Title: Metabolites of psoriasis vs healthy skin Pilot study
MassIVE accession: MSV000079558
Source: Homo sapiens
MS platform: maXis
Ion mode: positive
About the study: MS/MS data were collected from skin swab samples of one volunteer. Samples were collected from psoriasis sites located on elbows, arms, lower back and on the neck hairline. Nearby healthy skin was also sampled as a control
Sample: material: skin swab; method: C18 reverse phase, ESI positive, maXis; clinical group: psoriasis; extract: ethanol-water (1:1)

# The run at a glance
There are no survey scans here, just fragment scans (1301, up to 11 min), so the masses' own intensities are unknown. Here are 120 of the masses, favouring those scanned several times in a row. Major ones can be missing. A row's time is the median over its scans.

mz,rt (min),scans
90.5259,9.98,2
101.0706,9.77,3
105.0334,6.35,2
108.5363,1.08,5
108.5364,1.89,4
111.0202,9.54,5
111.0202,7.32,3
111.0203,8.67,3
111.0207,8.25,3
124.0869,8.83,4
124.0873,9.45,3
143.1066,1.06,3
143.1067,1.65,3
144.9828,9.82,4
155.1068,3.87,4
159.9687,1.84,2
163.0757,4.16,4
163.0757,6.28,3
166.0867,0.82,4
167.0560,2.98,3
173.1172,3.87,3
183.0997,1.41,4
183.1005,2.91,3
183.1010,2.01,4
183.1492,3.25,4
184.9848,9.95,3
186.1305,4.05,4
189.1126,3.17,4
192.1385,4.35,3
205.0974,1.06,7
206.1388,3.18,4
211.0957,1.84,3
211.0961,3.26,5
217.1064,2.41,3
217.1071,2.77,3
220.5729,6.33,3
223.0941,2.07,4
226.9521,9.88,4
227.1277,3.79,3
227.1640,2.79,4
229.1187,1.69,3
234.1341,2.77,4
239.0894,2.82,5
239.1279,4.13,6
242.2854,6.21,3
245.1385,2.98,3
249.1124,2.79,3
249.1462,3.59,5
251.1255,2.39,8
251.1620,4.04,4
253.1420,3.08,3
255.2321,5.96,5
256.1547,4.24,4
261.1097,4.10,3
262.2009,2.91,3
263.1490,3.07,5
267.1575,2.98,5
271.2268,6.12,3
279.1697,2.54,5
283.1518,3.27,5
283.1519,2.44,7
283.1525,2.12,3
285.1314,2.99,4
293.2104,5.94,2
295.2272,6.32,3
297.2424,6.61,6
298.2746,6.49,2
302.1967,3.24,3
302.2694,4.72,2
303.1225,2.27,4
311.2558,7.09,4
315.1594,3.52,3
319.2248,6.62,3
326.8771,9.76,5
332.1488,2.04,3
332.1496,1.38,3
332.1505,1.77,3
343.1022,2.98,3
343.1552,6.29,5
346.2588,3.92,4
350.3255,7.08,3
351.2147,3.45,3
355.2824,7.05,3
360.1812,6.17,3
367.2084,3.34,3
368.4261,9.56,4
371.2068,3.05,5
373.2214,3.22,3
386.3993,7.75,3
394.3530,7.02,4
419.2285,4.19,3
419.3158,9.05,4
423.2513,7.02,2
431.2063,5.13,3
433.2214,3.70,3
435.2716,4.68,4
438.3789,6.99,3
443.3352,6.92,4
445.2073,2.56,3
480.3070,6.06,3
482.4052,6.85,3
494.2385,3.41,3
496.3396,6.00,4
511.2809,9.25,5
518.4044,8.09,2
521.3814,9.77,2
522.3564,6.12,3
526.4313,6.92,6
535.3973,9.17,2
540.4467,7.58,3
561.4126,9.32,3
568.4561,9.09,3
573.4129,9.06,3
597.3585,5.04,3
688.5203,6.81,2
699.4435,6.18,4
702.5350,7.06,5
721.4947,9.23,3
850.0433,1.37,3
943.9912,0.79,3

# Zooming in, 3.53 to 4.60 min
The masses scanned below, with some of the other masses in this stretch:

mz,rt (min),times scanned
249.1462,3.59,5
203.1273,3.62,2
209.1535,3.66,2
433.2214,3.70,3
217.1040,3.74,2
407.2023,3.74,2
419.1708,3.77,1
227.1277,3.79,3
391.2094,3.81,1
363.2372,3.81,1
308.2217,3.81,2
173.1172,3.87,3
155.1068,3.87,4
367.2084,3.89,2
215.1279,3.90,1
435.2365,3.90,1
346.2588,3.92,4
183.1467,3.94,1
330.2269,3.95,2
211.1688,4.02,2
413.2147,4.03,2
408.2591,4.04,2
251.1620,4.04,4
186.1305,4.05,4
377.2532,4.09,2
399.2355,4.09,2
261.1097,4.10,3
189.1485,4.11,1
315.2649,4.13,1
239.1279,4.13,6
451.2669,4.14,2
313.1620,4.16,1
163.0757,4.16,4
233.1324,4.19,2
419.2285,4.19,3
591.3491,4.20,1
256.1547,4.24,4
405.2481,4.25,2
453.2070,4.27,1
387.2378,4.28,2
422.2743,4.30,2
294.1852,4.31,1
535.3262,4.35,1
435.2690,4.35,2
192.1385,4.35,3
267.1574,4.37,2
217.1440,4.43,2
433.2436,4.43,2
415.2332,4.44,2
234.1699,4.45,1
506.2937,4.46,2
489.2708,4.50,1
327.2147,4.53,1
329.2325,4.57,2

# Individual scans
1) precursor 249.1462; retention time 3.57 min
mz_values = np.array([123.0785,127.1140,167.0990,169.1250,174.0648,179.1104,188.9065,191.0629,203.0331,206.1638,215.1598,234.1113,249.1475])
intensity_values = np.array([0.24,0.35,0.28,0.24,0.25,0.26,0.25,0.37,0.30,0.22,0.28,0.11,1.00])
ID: Ion formula probably C13H22NaO3+. Another ion of the same compound would help confirm this. Much of the strong signal is not assigned to this ion.

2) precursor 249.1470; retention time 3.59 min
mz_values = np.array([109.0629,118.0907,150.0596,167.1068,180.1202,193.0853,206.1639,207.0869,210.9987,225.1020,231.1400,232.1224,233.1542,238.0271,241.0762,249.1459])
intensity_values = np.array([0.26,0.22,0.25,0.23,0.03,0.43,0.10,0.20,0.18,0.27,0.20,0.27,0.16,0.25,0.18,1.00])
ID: Ion formula probably C13H22NaO3+. Another ion of the same compound would help confirm this.

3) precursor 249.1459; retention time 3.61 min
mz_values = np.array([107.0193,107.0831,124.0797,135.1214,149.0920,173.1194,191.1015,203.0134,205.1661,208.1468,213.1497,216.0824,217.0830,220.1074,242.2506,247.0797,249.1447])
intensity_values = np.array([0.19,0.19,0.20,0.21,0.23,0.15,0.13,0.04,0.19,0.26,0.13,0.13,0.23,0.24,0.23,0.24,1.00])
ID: Ion formula probably C13H22NaO3+. Another ion of the same compound would help confirm this. Much of the strong signal is not assigned to this ion.

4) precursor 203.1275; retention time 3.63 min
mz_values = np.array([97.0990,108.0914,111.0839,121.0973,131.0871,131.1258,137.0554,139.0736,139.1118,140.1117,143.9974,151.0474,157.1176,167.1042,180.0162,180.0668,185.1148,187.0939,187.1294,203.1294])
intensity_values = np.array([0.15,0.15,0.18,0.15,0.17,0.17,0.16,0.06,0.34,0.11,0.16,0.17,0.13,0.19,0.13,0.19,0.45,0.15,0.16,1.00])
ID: Precursor loses CH2O2 + H2O to 139.1118. Fragments with one fitting formula: 139.1118 C9H15O+. No formula scored well. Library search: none.

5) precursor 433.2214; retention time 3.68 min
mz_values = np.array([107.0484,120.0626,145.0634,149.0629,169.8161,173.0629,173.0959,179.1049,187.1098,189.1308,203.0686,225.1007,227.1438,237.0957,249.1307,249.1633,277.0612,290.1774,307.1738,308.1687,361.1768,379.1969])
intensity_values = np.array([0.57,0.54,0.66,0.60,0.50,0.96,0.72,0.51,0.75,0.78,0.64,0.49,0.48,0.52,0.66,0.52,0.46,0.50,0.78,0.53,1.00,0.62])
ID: Ion formula probably C24H33O7+. This scan alone may not settle the call. Much of the strong signal is not assigned to this ion.

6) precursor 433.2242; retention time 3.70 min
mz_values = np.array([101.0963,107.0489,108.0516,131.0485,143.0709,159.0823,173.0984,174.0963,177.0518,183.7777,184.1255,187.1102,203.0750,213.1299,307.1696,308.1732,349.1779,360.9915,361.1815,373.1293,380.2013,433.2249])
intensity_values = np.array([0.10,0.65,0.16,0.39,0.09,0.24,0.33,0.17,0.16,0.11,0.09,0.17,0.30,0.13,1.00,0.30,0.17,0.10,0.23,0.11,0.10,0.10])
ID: Ion formula probably C24H33O7+. This scan alone may not settle the call.

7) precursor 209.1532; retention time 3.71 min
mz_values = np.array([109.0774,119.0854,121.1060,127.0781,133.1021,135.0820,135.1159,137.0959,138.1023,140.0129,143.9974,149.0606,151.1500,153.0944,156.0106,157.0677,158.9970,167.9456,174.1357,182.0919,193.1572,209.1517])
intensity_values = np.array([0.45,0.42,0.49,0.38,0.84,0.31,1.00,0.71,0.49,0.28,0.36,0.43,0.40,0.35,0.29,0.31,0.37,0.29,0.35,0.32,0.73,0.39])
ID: Ion formula probably C13H21O2+. This scan alone may not settle the call. Much of the strong signal is not assigned to this ion.

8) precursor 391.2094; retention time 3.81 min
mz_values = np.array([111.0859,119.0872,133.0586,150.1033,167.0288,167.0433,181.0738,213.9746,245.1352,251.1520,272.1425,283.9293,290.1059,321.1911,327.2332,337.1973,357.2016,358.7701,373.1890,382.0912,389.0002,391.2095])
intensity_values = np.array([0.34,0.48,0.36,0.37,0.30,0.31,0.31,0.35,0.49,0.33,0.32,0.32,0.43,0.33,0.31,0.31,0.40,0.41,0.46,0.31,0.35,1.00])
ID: Ion formula probably C20H32NaO6+. Much of the strong signal is not assigned to this ion.

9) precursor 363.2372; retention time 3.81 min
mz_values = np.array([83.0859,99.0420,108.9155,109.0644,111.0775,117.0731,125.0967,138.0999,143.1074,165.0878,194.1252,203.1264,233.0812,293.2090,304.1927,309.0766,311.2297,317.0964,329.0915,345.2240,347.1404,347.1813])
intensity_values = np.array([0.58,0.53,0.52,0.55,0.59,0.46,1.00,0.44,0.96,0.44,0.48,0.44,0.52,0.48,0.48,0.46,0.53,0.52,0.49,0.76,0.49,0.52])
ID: Fragments with one fitting formula: 125.0967 C8H13O+, 83.0859 C6H11+. No formula scored well. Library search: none.

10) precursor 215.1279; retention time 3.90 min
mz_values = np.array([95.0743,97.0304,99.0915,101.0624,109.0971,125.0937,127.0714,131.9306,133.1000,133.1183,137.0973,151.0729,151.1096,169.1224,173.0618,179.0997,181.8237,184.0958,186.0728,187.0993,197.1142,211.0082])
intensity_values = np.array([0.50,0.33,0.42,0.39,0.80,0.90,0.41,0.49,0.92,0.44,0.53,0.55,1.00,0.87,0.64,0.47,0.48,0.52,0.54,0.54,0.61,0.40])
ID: Ion formula probably C11H19O4+. Much of the strong signal is not assigned to this ion.

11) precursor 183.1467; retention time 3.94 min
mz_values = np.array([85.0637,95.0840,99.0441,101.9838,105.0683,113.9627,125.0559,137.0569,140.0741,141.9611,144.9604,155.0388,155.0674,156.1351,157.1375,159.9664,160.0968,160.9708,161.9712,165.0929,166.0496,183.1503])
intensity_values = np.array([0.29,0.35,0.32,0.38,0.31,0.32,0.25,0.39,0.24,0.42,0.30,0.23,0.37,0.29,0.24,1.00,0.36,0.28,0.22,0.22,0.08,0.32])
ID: Precursor loses HCN to 156.1351. No formula scored well. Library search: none.

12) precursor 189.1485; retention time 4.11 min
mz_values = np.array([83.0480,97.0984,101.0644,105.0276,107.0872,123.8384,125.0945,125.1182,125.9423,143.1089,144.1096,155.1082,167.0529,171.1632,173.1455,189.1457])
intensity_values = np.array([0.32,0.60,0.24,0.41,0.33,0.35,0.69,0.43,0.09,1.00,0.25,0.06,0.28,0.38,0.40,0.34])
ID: Ion formula probably C10H21O3+. The call may need more than this one scan. Much of the strong signal is not assigned to this ion.

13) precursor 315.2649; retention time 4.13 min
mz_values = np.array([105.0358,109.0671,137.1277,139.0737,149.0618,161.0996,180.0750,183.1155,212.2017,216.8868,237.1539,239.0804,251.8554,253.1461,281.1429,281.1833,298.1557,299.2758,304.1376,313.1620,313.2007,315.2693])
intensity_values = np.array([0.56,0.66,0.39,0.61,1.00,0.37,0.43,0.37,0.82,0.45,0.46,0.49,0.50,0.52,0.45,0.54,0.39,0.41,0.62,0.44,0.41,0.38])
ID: The ion is C17H35N2O3+. This scan alone may not settle the call. Much of the strong signal is not assigned to this ion.

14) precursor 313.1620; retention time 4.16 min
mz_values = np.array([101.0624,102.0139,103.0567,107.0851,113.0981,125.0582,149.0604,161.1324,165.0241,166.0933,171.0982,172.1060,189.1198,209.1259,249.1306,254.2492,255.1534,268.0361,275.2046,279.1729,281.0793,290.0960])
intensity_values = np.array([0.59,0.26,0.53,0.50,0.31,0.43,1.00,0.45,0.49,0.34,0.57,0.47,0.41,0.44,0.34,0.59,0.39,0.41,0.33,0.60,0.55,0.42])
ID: Precursor loses H2S to 279.1729. Fragments with one fitting formula: 161.1324 C12H17+, 107.0851 C8H11+. No formula scored well. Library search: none.

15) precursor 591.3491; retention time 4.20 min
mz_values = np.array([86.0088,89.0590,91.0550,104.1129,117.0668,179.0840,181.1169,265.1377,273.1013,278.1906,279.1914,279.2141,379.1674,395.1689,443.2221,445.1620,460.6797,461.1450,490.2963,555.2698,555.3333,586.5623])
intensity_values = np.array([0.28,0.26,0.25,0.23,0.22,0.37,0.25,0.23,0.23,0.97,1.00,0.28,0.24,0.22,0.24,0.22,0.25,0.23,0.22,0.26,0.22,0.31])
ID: Fragments with one fitting formula: 89.0590 C4H9O2+. No formula scored well. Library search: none.

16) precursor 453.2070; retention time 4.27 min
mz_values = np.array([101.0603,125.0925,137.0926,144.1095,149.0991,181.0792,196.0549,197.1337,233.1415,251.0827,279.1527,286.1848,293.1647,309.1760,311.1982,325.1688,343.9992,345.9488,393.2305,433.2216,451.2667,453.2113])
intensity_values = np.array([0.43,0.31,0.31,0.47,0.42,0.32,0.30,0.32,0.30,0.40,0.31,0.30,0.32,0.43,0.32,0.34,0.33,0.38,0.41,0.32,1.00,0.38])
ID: Fragments with one fitting formula: 101.0603 C5H9O2+. No formula scored well. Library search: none.

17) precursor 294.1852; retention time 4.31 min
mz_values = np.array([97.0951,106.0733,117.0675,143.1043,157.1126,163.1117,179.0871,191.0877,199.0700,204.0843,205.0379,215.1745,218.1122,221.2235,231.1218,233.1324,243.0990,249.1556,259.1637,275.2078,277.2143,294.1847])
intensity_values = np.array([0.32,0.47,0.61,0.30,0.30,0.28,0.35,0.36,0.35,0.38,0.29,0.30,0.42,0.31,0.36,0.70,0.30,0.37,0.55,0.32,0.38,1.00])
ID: Ion formula probably C20H24NO+. Much of the strong signal is not assigned to this ion.

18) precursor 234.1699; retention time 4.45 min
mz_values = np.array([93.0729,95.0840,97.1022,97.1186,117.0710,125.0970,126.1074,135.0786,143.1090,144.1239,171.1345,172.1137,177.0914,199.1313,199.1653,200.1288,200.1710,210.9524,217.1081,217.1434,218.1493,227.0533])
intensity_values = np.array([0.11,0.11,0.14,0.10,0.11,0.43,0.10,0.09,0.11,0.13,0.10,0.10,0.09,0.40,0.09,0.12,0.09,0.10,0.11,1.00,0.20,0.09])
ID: The ion is C11H24NO4+.
Peak assignments:
- m/z 217.1434 C11H21O4+
- m/z 200.1288 C10H18NO3+
- m/z 125.0970 C8H13O+

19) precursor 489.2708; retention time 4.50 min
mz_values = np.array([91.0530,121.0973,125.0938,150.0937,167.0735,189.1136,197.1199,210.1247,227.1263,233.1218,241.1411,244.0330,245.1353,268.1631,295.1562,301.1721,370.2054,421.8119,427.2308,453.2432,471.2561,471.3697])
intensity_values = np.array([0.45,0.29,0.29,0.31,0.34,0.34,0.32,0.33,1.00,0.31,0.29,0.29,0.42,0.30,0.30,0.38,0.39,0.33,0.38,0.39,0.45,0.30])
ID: Fragments with one fitting formula: 121.0973 C4H13N2O2+. No formula scored well. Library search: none.

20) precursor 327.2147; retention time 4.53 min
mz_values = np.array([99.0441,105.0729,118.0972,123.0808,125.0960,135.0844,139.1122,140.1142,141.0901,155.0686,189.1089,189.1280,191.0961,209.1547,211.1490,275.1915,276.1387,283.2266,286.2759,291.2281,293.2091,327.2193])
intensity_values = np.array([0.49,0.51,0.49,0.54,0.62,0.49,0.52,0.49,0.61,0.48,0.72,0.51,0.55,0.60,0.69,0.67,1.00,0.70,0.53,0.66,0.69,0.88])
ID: Fragments with one fitting formula: 125.0960 C8H13O+, 123.0808 C8H11O+, 118.0972 C4H12N3O+, 99.0441 C5H7O2+. No formula scored well. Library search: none.

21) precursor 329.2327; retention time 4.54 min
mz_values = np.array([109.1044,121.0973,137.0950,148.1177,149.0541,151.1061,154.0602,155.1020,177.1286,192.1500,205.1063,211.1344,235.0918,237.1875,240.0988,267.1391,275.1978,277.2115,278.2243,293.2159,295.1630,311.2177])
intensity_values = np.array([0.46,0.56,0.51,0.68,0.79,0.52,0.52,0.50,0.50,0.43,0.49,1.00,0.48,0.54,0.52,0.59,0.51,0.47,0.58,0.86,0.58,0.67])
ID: Ion formula probably C18H33O5+. Much of the strong signal is not assigned to this ion.

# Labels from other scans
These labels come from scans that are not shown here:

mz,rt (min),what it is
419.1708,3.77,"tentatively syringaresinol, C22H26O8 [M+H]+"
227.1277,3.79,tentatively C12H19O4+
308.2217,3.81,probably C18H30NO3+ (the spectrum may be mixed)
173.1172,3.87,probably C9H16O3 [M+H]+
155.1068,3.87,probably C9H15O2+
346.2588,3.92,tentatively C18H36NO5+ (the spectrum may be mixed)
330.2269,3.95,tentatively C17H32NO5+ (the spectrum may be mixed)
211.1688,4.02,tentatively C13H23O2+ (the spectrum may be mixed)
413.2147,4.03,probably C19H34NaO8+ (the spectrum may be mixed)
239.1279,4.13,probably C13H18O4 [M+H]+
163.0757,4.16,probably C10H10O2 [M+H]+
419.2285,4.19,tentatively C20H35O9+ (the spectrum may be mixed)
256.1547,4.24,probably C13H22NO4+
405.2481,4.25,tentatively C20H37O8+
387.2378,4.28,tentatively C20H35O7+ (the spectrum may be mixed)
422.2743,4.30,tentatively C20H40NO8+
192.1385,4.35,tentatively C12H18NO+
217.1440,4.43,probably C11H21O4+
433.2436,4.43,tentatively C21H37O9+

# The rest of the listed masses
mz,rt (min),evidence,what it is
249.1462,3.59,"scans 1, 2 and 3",tentatively C13H22NaO3+ (the spectrum may be mixed)
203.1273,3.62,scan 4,unknown
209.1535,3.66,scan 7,tentatively C13H21O2+ (the spectrum may be mixed)
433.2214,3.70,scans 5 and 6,tentatively C24H33O7+ (the spectrum may be mixed)
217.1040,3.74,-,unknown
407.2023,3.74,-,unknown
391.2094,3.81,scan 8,tentatively C20H32NaO6+ (the spectrum may be mixed)
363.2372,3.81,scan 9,unknown
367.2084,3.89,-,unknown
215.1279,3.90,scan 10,tentatively C11H19O4+ (the spectrum may be mixed)
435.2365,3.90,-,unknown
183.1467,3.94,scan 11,unknown
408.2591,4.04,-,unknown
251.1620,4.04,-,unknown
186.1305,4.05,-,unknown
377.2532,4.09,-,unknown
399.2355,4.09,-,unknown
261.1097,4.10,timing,probably [M+Na]+ of the molecule that gives 239.1279 (C13H18O4)
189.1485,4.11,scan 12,tentatively C10H21O3+ (the spectrum may be mixed)
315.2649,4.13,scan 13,probably C17H35N2O3+ (the spectrum may be mixed)
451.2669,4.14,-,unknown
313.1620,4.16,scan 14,unknown
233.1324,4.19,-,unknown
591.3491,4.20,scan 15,unknown
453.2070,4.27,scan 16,unknown
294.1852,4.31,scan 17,tentatively C20H24NO+ (the spectrum may be mixed)
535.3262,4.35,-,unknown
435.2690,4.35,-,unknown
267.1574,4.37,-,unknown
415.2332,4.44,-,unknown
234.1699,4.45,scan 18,C11H24NO4+
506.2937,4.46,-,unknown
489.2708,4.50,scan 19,unknown
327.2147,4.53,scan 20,unknown
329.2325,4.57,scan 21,tentatively C18H33O5+ (the spectrum may be mixed)

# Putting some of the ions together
- At 4.13 min, 2 masses probably come from one molecule, C13H18O4: 239.1279 [M+H]+ and 261.1097 [M+Na]+.